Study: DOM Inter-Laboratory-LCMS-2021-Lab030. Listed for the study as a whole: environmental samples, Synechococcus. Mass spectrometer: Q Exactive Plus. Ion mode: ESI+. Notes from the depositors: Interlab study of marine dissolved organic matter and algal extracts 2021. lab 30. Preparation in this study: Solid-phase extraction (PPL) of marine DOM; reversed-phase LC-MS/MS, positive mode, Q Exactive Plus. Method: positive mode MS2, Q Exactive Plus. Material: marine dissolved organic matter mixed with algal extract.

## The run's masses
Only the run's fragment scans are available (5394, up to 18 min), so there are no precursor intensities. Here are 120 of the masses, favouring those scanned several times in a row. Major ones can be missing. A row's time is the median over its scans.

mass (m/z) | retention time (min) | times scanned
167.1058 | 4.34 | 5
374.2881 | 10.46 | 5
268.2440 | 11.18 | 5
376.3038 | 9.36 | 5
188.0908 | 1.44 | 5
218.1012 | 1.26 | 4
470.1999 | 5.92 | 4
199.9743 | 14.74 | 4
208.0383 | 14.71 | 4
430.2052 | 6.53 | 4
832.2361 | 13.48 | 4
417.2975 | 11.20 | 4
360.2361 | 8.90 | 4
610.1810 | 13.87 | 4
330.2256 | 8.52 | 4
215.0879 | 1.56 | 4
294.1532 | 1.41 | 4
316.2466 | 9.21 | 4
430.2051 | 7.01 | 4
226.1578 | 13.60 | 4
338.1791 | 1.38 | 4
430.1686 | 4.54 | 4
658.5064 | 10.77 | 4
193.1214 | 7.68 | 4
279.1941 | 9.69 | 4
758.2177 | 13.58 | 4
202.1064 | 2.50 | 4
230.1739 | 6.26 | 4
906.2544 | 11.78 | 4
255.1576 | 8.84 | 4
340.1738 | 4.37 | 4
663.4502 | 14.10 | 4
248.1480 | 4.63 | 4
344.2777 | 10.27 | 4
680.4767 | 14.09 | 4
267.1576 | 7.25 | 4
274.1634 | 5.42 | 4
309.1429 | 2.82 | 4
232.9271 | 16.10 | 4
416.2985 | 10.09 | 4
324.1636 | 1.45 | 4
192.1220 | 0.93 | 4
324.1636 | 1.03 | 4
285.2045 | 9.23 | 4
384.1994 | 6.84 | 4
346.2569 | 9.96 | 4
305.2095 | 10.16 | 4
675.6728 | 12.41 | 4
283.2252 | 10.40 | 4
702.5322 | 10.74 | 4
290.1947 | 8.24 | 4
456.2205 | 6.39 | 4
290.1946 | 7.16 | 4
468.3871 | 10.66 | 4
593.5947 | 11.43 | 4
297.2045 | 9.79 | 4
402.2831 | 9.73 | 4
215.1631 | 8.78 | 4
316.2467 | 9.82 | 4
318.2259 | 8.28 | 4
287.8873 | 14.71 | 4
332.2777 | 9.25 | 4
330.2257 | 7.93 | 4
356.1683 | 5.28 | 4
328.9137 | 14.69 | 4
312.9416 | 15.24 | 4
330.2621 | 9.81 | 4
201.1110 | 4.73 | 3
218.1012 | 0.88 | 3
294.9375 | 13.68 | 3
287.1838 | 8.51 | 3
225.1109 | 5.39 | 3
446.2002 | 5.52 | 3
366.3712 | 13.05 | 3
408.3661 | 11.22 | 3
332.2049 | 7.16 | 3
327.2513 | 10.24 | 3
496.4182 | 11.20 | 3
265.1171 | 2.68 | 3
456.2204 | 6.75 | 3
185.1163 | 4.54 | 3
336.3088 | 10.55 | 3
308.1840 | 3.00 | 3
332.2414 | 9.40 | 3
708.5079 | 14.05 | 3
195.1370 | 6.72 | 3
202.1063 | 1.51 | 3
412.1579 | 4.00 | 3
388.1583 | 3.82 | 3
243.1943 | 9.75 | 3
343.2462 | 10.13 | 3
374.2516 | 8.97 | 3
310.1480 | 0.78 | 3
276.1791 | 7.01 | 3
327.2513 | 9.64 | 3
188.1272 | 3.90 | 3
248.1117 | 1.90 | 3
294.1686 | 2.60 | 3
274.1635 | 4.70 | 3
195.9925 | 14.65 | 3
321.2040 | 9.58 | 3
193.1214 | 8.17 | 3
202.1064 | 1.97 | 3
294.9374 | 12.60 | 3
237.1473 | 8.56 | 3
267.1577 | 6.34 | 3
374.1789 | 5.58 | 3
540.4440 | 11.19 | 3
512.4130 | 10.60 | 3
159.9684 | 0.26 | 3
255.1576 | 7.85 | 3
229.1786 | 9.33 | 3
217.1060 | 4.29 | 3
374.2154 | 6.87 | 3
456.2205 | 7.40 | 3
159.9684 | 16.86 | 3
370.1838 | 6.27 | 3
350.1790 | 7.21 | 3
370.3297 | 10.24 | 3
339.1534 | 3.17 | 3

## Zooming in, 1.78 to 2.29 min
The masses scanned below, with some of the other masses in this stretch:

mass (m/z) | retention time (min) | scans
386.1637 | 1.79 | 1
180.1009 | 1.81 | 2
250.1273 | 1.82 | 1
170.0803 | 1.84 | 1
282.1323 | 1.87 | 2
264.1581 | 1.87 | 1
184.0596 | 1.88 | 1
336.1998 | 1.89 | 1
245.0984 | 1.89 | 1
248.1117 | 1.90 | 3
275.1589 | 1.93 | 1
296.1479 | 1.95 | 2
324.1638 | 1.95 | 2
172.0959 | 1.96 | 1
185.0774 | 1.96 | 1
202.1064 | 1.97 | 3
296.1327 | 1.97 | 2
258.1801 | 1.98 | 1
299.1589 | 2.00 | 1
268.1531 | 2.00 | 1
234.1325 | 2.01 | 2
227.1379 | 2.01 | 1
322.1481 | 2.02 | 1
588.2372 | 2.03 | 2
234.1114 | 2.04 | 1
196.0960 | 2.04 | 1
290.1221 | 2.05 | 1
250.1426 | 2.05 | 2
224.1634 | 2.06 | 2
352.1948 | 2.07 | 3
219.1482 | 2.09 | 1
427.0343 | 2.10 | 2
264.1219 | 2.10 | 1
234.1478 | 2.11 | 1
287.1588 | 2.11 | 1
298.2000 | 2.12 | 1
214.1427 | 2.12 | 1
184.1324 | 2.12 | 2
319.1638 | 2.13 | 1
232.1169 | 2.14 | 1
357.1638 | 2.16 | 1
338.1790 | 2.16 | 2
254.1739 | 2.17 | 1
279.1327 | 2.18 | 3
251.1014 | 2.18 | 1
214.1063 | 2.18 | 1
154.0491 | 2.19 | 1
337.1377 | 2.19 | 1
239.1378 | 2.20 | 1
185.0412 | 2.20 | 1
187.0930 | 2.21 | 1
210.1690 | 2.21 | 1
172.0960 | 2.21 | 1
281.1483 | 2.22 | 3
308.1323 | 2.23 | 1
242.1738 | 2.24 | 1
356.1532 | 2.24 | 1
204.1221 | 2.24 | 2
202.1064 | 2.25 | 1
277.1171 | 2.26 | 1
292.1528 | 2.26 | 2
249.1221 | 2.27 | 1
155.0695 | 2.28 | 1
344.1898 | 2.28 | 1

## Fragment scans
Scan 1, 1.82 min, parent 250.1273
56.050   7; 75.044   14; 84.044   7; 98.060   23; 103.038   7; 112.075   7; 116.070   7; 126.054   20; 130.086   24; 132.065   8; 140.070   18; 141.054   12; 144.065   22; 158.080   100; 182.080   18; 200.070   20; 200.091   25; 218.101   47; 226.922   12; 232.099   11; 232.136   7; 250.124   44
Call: C10H20NO6+; most likely C10H19NO6 as [M+H]+. No structure assigned.
Peak formulas, by exact mass: 56.050 C3H6N+; 75.044 C3H7O2+; 84.044 C4H6NO+; 98.060 C5H8NO+; 103.038 C4H7O3+; 112.075 C6H10NO+; 116.070 C5H10NO2+; 126.054 C6H8NO2+; 130.086 C6H12NO2+; 132.065 C5H10NO3+; 140.070 C7H10NO2+; 141.054 C7H9O3+; 144.065 C6H10NO3+; 158.080 C7H12NO3+; 182.080 C9H12NO3+; 200.091 C9H14NO4+; 218.101 C9H16NO5+

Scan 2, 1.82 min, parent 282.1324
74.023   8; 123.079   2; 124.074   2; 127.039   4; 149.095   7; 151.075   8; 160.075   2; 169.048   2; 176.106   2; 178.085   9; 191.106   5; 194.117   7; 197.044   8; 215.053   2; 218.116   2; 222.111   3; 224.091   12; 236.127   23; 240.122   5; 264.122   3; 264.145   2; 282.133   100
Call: C14H20NO5+; most likely C14H19NO5 as [M+H]+. No structure assigned.
Ranked candidates for C14H19NO5 [M+H]+: CC(=O)C=CC=C(C)C1CNC(C(=O)O)C1CC(=O)O (in silico): 0.22; something else: 0.78
Peak formulas, by exact mass: 74.023 C2H4NO2+; 123.079 C8H11O+; 124.074 C7H10NO+; 127.039 C6H7O3+; 149.095 C10H13O+; 151.075 C9H11O2+; 160.075 C10H10NO+; 169.048 C8H9O4+; 176.106 C11H14NO+; 178.085 C10H12NO2+; 191.106 C12H15O2+; 194.117 C11H16NO2+; 197.044 C9H9O5+; 218.116 C13H16NO2+; 222.111 C12H16NO3+; 224.091 C11H14NO4+; 236.127 C13H18NO3+; 240.122 C12H18NO4+; 264.122 C14H18NO4+; 282.133 C14H20NO5+ precursor

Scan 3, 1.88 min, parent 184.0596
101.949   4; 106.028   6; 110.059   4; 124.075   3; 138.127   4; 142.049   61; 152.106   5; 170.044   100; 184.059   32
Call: C8H10NO4+; most likely C8H9NO4 as [M+H]+. No structure assigned.
Ranked candidates for C8H9NO4 [M+H]+: methyl 5-(dihydroxymethyl)pyridine-2-carboxylate, COC(=O)c1ccc(C(O)O)cn1: 0.16; something else: 0.84
Peak formulas, by exact mass: 106.028 C6H4NO+; 142.049 C6H8NO3+; 170.044 C7H8NO4+; 184.059 C8H10NO4+ precursor

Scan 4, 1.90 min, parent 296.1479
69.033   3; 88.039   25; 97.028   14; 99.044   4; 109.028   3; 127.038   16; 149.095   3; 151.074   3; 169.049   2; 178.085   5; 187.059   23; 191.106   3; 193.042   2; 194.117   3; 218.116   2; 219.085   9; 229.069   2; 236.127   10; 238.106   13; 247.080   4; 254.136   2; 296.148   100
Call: C15H22NO5+; most likely C15H21NO5 as [M+H]+. No structure assigned.
Peak formulas, by exact mass: 69.033 C4H5O+; 88.039 C3H6NO2+; 97.028 C5H5O2+; 99.044 C5H7O2+; 109.028 C6H5O2+; 127.038 C6H7O3+; 149.095 C10H13O+; 151.074 C9H11O2+; 169.049 C8H9O4+; 178.085 C10H12NO2+; 187.059 C8H11O5+; 191.106 C12H15O2+; 194.117 C11H16NO2+; 218.116 C13H16NO2+; 236.127 C13H18NO3+; 238.106 C12H16NO4+; 296.148 C15H22NO5+ precursor

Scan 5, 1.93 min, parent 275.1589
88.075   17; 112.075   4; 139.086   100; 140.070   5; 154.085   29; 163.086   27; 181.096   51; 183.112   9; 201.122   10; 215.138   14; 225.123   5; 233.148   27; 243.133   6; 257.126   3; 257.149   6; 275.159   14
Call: Ion formula C12H23N2O5+; adduct and structure open.
Peak formulas, by exact mass: 88.075 C4H10NO+; 139.086 C7H11N2O+; 140.070 C7H10NO2+; 154.085 C8H12NO2+; 163.086 C9H11N2O+; 181.096 C9H13N2O2+; 183.112 C9H15N2O2+; 201.122 C9H17N2O3+; 215.138 C10H19N2O3+; 225.123 C11H17N2O3+; 233.148 C10H21N2O4+; 243.133 C11H19N2O4+; 257.149 C12H21N2O4+; 275.159 C12H23N2O5+ precursor

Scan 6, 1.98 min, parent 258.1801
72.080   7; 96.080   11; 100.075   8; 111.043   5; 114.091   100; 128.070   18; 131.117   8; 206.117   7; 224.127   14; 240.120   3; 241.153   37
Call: C12H24N3O3+; most likely C12H23N3O3 as [M+H]+. No structure assigned.
Ranked candidates for C12H23N3O3 [M+H]+: NC(=O)CCCCCNC(=O)CCCCC(N)=O (in silico): 0.18; something else: 0.82
Peak formulas, by exact mass: 72.080 C4H10N+; 96.080 C6H10N+; 100.075 C5H10NO+; 111.043 C6H7O2+; 114.091 C6H12NO+; 128.070 C6H10NO2+; 131.117 C6H15N2O+; 241.153 C12H21N2O3+

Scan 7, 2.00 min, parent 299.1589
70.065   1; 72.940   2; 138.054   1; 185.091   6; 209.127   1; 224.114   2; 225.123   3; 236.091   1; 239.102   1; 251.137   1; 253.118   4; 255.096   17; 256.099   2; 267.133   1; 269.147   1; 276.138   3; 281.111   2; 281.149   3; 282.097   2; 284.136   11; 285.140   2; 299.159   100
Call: C14H23N2O5+; most likely C14H22N2O5 as [M+H]+. No structure assigned.
Peak formulas, by exact mass: 70.065 C4H8N+; 138.054 C7H8NO2+; 185.091 C8H13N2O3+; 209.127 C11H17N2O2+; 224.114 C11H16N2O3+•; 225.123 C11H17N2O3+; 236.091 C12H14NO4+; 239.102 C11H15N2O4+; 251.137 C13H19N2O3+; 255.096 C11H15N2O5+; 267.133 C13H19N2O4+; 269.147 C13H21N2O4+; 281.149 C14H21N2O4+; 284.136 C13H20N2O5+•; 299.159 C14H23N2O5+ precursor

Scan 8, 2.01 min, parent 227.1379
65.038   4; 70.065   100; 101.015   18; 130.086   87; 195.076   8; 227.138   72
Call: C11H19N2O3+; most likely C11H18N2O3 as [M+H]+. No structure assigned.
Peak formulas, by exact mass: 65.038 C5H5+; 70.065 C4H8N+; 130.086 C6H12NO2+; 227.138 C11H19N2O3+ precursor

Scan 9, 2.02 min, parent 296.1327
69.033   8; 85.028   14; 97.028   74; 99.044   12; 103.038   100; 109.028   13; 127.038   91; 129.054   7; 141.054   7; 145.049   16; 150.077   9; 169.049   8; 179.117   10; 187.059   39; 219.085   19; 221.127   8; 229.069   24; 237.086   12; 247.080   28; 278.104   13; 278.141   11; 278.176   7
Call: C11H22NO8+; most likely C11H18O8 as [M+NH4]+. No structure assigned.
Peak formulas, by exact mass: 69.033 C4H5O+; 85.028 C4H5O2+; 97.028 C5H5O2+; 99.044 C5H7O2+; 103.038 C4H7O3+; 109.028 C6H5O2+; 127.038 C6H7O3+; 129.054 C6H9O3+; 141.054 C7H9O3+; 145.049 C6H9O4+; 169.049 C8H9O4+; 187.059 C8H11O5+; 219.085 C9H15O6+; 229.069 C10H13O6+; 247.080 C10H15O7+

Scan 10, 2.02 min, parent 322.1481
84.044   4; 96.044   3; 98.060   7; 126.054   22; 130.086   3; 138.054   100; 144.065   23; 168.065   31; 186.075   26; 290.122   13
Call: C13H24NO8+; most likely C13H23NO8 as [M+H]+. No structure assigned. Class: Organooxygen compounds.
Peak formulas, by exact mass: 84.044 C4H6NO+; 98.060 C5H8NO+; 126.054 C6H8NO2+; 138.054 C7H8NO2+; 144.065 C6H10NO3+; 168.065 C8H10NO3+; 186.075 C8H12NO4+; 290.122 C12H20NO7+

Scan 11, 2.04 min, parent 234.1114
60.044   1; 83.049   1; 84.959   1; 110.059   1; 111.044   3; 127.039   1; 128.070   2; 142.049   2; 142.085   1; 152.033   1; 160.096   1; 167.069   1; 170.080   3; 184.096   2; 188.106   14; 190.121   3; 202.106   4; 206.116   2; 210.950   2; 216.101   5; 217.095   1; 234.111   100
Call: Ion formula C13H16NO3+; adduct and structure open.
Peak formulas, by exact mass: 60.044 C2H6NO+; 83.049 C5H7O+; 110.059 C6H8NO+; 111.044 C6H7O2+; 127.039 C6H7O3+; 128.070 C6H10NO2+; 142.049 C6H8NO3+; 142.085 C7H12NO2+; 152.033 C7H6NO3+; 167.069 C9H11O3+; 170.080 C8H12NO3+; 184.096 C9H14NO3+; 188.106 C12H14NO+; 190.121 C12H16NO+; 206.116 C12H16NO2+; 216.101 C13H14NO2+; 234.111 C13H16NO3+ precursor

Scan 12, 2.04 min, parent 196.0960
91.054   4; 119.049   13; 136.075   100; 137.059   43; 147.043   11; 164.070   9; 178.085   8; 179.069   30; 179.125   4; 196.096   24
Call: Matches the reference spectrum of Tyrosine methyl ester. Formula C10H13NO3, ion [M+H]+, structure COC(=O)C(N)Cc1ccc(O)cc1.
Peak formulas, by exact mass: 91.054 C7H7+ benzyl/tropylium; 119.049 C8H7O+; 136.075 C8H10NO+ tyrosine immonium; 137.059 C8H9O2+; 147.043 C9H7O2+; 179.069 C10H11O3+; 196.096 C10H14NO3+ precursor

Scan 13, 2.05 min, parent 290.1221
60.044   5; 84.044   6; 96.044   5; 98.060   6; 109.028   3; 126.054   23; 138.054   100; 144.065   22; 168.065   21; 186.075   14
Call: Ion formula C12H20NO7+; adduct and structure open.
Peak formulas, by exact mass: 60.044 C2H6NO+; 84.044 C4H6NO+; 96.044 C5H6NO+; 98.060 C5H8NO+; 126.054 C6H8NO2+; 138.054 C7H8NO2+; 144.065 C6H10NO3+; 168.065 C8H10NO3+; 186.075 C8H12NO4+

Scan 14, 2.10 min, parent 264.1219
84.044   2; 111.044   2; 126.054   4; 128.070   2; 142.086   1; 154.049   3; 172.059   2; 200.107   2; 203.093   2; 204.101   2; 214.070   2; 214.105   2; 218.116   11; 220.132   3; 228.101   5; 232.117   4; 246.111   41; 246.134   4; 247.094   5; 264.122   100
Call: Ion formula C14H18NO4+; adduct and structure open.
Peak formulas, by exact mass: 84.044 C4H6NO+; 111.044 C6H7O2+; 126.054 C6H8NO2+; 128.070 C6H10NO2+; 154.049 C7H8NO3+; 172.059 C7H10NO4+; 200.107 C13H14NO+; 214.105 C10H16NO4+; 218.116 C13H16NO2+; 220.132 C13H18NO2+; 228.101 C14H14NO2+; 246.111 C14H16NO3+; 264.122 C14H18NO4+ precursor

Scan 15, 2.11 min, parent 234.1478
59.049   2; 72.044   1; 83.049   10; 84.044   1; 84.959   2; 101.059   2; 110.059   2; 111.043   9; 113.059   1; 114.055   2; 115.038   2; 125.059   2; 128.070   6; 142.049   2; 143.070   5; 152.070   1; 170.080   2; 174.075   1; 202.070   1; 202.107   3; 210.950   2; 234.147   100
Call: Ion formula C14H20NO2+; adduct and structure open.
Peak formulas, by exact mass: 59.049 C3H7O+; 72.044 C3H6NO+; 83.049 C5H7O+; 84.044 C4H6NO+; 101.059 C5H9O2+; 110.059 C6H8NO+; 111.043 C6H7O2+; 113.059 C6H9O2+; 114.055 C5H8NO2+; 125.059 C7H9O2+; 128.070 C6H10NO2+; 152.070 C8H10NO2+; 234.147 C14H20NO2+ precursor

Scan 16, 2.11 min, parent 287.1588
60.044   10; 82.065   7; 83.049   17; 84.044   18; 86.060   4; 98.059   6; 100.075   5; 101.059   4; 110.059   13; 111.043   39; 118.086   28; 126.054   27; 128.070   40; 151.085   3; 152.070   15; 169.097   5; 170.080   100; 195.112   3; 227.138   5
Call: Ion formula C13H23N2O5+; adduct and structure open.
Peak formulas, by exact mass: 60.044 C2H6NO+; 82.065 C5H8N+; 83.049 C5H7O+; 84.044 C4H6NO+; 98.059 C5H8NO+; 100.075 C5H10NO+; 110.059 C6H8NO+; 111.043 C6H7O2+; 118.086 C5H12NO2+; 126.054 C6H8NO2+; 128.070 C6H10NO2+; 152.070 C8H10NO2+; 169.097 C8H13N2O2+; 170.080 C8H12NO3+; 227.138 C11H19N2O3+

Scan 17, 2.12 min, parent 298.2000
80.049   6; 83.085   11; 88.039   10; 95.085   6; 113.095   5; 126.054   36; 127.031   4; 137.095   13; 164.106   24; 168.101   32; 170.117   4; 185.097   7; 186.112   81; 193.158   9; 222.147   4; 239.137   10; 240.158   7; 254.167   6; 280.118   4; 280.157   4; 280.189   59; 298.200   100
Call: Ion formula C16H28NO4+; adduct and structure open.
Peak formulas, by exact mass: 80.049 C5H6N+; 83.085 C6H11+; 88.039 C3H6NO2+; 95.085 C7H11+; 113.095 C7H13O+; 126.054 C6H8NO2+; 137.095 C9H13O+; 164.106 C10H14NO+; 168.101 C9H14NO2+; 170.117 C9H16NO2+; 186.112 C9H16NO3+; 193.158 C13H21O+; 222.147 C13H20NO2+; 240.158 C13H22NO3+; 280.189 C16H26NO3+; 298.200 C16H28NO4+ precursor

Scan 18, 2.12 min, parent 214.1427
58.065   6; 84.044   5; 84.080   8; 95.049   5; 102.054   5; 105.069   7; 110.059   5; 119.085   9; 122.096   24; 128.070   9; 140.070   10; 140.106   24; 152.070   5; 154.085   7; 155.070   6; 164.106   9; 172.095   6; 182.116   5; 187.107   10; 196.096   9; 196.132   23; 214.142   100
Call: Ion formula C11H20NO3+; adduct and structure open.
Peak formulas, by exact mass: 58.065 C3H8N+; 84.044 C4H6NO+; 84.080 C5H10N+; 95.049 C6H7O+; 102.054 C4H8NO2+; 105.069 C8H9+; 110.059 C6H8NO+; 119.085 C9H11+; 122.096 C8H12N+; 128.070 C6H10NO2+; 140.070 C7H10NO2+; 140.106 C8H14NO+; 152.070 C8H10NO2+; 154.085 C8H12NO2+; 155.070 C8H11O3+; 164.106 C10H14NO+; 172.095 C8H14NO3+; 182.116 C10H16NO2+; 196.132 C11H18NO2+; 214.142 C11H20NO3+ precursor

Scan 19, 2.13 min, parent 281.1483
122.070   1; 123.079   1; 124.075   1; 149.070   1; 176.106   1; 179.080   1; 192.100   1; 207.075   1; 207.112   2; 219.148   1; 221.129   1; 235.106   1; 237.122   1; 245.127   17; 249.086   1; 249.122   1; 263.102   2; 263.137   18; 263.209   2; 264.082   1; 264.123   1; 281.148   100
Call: Ion formula C14H21N2O4+; adduct and structure open.
Ranked candidates for C14H20N2O4 [M+H]+: NCCCC(NC(Cc1ccccc1)C(=O)O)C(=O)O: 0.16; 2,5-bis(propylamino)terephthalic acid, CCCNc1cc(C(=O)O)c(NCCC)cc1C(=O)O: 0.09; something else: 0.75
Peak formulas, by exact mass: 124.075 C7H10NO+; 149.070 C8H9N2O+; 179.080 C9H11N2O2+; 207.112 C11H15N2O2+; 245.127 C14H17N2O2+; 263.137 C14H19N2O3+; 281.148 C14H21N2O4+ precursor

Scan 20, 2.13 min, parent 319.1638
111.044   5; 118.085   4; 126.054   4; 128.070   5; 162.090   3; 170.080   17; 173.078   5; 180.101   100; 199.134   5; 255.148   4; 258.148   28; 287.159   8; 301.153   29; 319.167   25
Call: C17H23N2O4+; most likely C17H22N2O4 as [M+H]+. No structure assigned. Class: Pyrroles.
Ranked candidates for C17H22N2O4 [M+H]+: Cc1c(C(=O)O)[nH]c(C(C)(C)c2[nH]c(C(=O)O)c(C)c2C)c1C: 0.15; something else: 0.85
Peak formulas, by exact mass: 111.044 C6H7O2+; 128.070 C6H10NO2+; 170.080 C8H12NO3+; 180.101 C10H14NO2+; 255.148 C16H19N2O+; 258.148 C16H20NO2+; 301.153 C17H21N2O3+; 319.167 C17H23N2O4+ precursor

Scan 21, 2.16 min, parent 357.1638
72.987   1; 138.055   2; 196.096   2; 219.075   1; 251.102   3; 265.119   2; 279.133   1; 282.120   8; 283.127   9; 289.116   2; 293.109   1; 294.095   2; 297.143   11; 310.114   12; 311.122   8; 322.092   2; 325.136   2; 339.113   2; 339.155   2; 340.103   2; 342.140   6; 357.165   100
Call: Ion formula probably C16H25N2O7+.
Peak formulas, by exact mass: 138.055 C7H8NO2+; 196.096 C10H14NO3+; 251.102 C12H15N2O4+; 279.133 C14H19N2O4+; 282.120 C13H18N2O5+•; 283.127 C13H19N2O5+; 289.116 C15H17N2O4+; 294.095 C14H16NO6+; 297.143 C14H21N2O5+; 310.114 C14H18N2O6+•; 311.122 C14H19N2O6+; 342.140 C15H22N2O7+•; 357.165 C16H25N2O7+ precursor

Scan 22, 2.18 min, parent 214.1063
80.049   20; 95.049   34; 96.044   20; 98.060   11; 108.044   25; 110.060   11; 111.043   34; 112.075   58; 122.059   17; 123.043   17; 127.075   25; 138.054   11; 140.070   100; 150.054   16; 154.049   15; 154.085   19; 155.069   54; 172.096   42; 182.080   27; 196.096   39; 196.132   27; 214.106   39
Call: Ion formula C10H16NO4+; adduct and structure open.
Peak formulas, by exact mass: 80.049 C5H6N+; 95.049 C6H7O+; 96.044 C5H6NO+; 98.060 C5H8NO+; 108.044 C6H6NO+; 110.060 C6H8NO+; 111.043 C6H7O2+; 112.075 C6H10NO+; 122.059 C7H8NO+; 123.043 C7H7O2+; 127.075 C7H11O2+; 138.054 C7H8NO2+; 140.070 C7H10NO2+; 150.054 C8H8NO2+; 154.049 C7H8NO3+; 154.085 C8H12NO2+; 155.069 C8H11O3+; 172.096 C8H14NO3+; 182.080 C9H12NO3+; 196.096 C10H14NO3+; 214.106 C10H16NO4+ precursor

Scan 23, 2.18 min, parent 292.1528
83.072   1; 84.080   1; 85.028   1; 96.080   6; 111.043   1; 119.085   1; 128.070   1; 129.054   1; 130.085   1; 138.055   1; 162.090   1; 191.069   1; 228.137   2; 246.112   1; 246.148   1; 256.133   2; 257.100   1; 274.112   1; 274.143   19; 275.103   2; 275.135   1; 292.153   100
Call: C16H22NO4+; most likely C16H21NO4 as [M+H]+. No structure assigned.
Ranked candidates for C16H21NO4 [M+H]+: O=C1CC2CC3C(=O)C4(O)N5CCCC13C4(C2)C(O)CC5: 0.18; O=C1C=C2C(O)(CCCN3CCC4=CCC(O)CC423)CO1: 0.12; something else: 0.70
Peak formulas, by exact mass: 96.080 C6H10N+; 111.043 C6H7O2+; 119.085 C9H11+; 128.070 C6H10NO2+; 129.054 C6H9O3+; 130.085 C6H12NO2+; 138.055 C7H8NO2+; 228.137 C15H18NO+; 246.148 C15H20NO2+; 256.133 C16H18NO2+; 274.143 C16H20NO3+; 292.153 C16H22NO4+ precursor

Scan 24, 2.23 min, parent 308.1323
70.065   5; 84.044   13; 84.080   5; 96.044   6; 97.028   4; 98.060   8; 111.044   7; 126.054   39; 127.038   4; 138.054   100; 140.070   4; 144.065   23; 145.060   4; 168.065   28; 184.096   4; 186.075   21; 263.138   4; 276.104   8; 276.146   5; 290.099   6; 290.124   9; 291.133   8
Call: C12H22NO8+; most likely C12H21NO8 as [M+H]+. No structure assigned.
Ranked candidates for C12H21NO8 [M+H]+: COC1OC(CO)C(O)C(OC(C)C(=O)O)C1NC(C)=O: 0.47; something else: 0.53
Peak formulas, by exact mass: 70.065 C4H8N+; 84.044 C4H6NO+; 84.080 C5H10N+; 96.044 C5H6NO+; 97.028 C5H5O2+; 98.060 C5H8NO+; 111.044 C6H7O2+; 126.054 C6H8NO2+; 138.054 C7H8NO2+; 144.065 C6H10NO3+; 168.065 C8H10NO3+; 184.096 C9H14NO3+; 186.075 C8H12NO4+

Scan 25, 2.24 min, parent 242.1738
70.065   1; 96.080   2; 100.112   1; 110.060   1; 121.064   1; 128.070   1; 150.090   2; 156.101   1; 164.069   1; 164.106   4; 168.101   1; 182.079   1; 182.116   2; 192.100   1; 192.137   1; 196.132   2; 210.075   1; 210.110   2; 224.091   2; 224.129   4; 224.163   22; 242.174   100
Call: Ion formula C13H24NO3+; adduct and structure open.
Peak formulas, by exact mass: 70.065 C4H8N+; 96.080 C6H10N+; 100.112 C6H14N+; 110.060 C6H8NO+; 121.064 C8H9O+; 128.070 C6H10NO2+; 156.101 C8H14NO2+; 164.106 C10H14NO+; 168.101 C9H14NO2+; 182.116 C10H16NO2+; 192.137 C12H18NO+; 196.132 C11H18NO2+; 224.163 C13H22NO2+; 242.174 C13H24NO3+ precursor

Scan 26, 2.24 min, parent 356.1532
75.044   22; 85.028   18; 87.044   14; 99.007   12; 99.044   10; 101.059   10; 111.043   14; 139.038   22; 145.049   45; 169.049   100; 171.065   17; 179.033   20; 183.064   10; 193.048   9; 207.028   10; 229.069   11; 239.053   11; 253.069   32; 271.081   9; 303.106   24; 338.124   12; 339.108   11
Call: C13H26NO10+; most likely C13H22O10 as [M+NH4]+. No structure assigned.
Peak formulas, by exact mass: 75.044 C3H7O2+; 85.028 C4H5O2+; 87.044 C4H7O2+; 99.007 C4H3O3+; 99.044 C5H7O2+; 101.059 C5H9O2+; 111.043 C6H7O2+; 139.038 C7H7O3+; 145.049 C6H9O4+; 169.049 C8H9O4+; 171.065 C8H11O4+; 179.033 C9H7O4+; 183.064 C9H11O4+; 193.048 C10H9O4+; 229.069 C10H13O6+; 239.053 C11H11O6+; 253.069 C12H13O6+; 271.081 C12H15O7+; 303.106 C13H19O8+

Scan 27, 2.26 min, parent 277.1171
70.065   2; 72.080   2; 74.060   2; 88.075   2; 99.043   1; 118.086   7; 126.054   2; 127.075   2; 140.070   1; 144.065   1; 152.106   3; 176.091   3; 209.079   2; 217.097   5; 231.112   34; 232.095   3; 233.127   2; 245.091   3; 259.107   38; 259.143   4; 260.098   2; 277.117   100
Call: Ion formula C14H17N2O4+; adduct and structure open.
Peak formulas, by exact mass: 70.065 C4H8N+; 72.080 C4H10N+; 74.060 C3H8NO+; 88.075 C4H10NO+; 118.086 C5H12NO2+; 126.054 C6H8NO2+; 127.075 C7H11O2+; 152.106 C9H14NO+; 209.079 C11H13O4+; 231.112 C13H15N2O2+; 232.095 C13H14NO3+; 233.127 C13H17N2O2+; 245.091 C13H13N2O3+; 259.107 C14H15N2O3+; 277.117 C14H17N2O4+ precursor

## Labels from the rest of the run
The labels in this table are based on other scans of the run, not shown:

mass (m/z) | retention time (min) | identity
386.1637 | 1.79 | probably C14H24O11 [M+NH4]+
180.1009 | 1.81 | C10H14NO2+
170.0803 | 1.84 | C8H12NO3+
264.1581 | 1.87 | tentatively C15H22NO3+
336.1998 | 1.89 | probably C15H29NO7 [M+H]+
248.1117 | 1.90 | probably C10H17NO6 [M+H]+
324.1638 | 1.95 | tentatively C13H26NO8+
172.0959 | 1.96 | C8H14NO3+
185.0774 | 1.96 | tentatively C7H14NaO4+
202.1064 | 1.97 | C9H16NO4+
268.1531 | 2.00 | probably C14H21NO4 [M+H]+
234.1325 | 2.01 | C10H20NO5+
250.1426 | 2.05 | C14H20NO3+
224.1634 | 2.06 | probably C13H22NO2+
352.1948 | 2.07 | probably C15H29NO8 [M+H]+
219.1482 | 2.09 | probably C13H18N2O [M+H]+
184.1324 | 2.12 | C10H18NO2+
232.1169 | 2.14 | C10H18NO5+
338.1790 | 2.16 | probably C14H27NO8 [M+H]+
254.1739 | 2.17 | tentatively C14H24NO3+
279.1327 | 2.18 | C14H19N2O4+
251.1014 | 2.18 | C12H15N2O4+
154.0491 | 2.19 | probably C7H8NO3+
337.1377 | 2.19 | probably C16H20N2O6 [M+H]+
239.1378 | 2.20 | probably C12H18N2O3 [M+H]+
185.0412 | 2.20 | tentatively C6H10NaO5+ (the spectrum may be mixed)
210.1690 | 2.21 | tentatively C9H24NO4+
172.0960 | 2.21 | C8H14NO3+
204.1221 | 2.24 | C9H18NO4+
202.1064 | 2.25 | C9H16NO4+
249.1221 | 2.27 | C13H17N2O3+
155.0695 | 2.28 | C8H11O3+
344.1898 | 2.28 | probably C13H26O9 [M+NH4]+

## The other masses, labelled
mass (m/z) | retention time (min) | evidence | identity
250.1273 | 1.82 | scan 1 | probably C10H19NO6 [M+H]+
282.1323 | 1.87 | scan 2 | probably C14H19NO5 [M+H]+
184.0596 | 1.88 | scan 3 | probably C8H9NO4 [M+H]+
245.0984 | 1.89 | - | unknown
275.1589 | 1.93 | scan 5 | C12H23N2O5+
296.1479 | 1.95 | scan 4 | probably C15H21NO5 [M+H]+
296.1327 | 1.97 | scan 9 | probably C11H18O8 [M+NH4]+
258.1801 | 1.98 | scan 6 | probably C12H23N3O3 [M+H]+
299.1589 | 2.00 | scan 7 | probably C14H22N2O5 [M+H]+
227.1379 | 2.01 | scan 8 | probably C11H18N2O3 [M+H]+
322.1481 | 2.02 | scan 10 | probably C13H23NO8 [M+H]+
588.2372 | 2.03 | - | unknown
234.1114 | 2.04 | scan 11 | C13H16NO3+
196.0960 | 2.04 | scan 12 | putatively Tyrosine methyl ester, C10H13NO3 [M+H]+
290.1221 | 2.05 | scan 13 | C12H20NO7+
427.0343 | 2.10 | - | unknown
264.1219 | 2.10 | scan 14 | C14H18NO4+
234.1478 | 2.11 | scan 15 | C14H20NO2+
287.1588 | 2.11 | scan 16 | C13H23N2O5+
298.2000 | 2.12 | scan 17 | C16H28NO4+
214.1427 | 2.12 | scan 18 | C11H20NO3+
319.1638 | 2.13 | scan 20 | probably C17H22N2O4 [M+H]+
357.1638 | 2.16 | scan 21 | tentatively C16H25N2O7+
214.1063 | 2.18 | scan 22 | C10H16NO4+
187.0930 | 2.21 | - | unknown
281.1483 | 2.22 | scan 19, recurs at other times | C14H21N2O4+ (perhaps background, or a peak's tail)
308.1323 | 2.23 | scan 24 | probably C12H21NO8 [M+H]+
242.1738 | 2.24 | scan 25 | C13H24NO3+
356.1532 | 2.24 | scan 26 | probably C13H22O10 [M+NH4]+
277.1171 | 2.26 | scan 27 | C14H17N2O4+
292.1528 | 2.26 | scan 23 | probably C16H21NO4 [M+H]+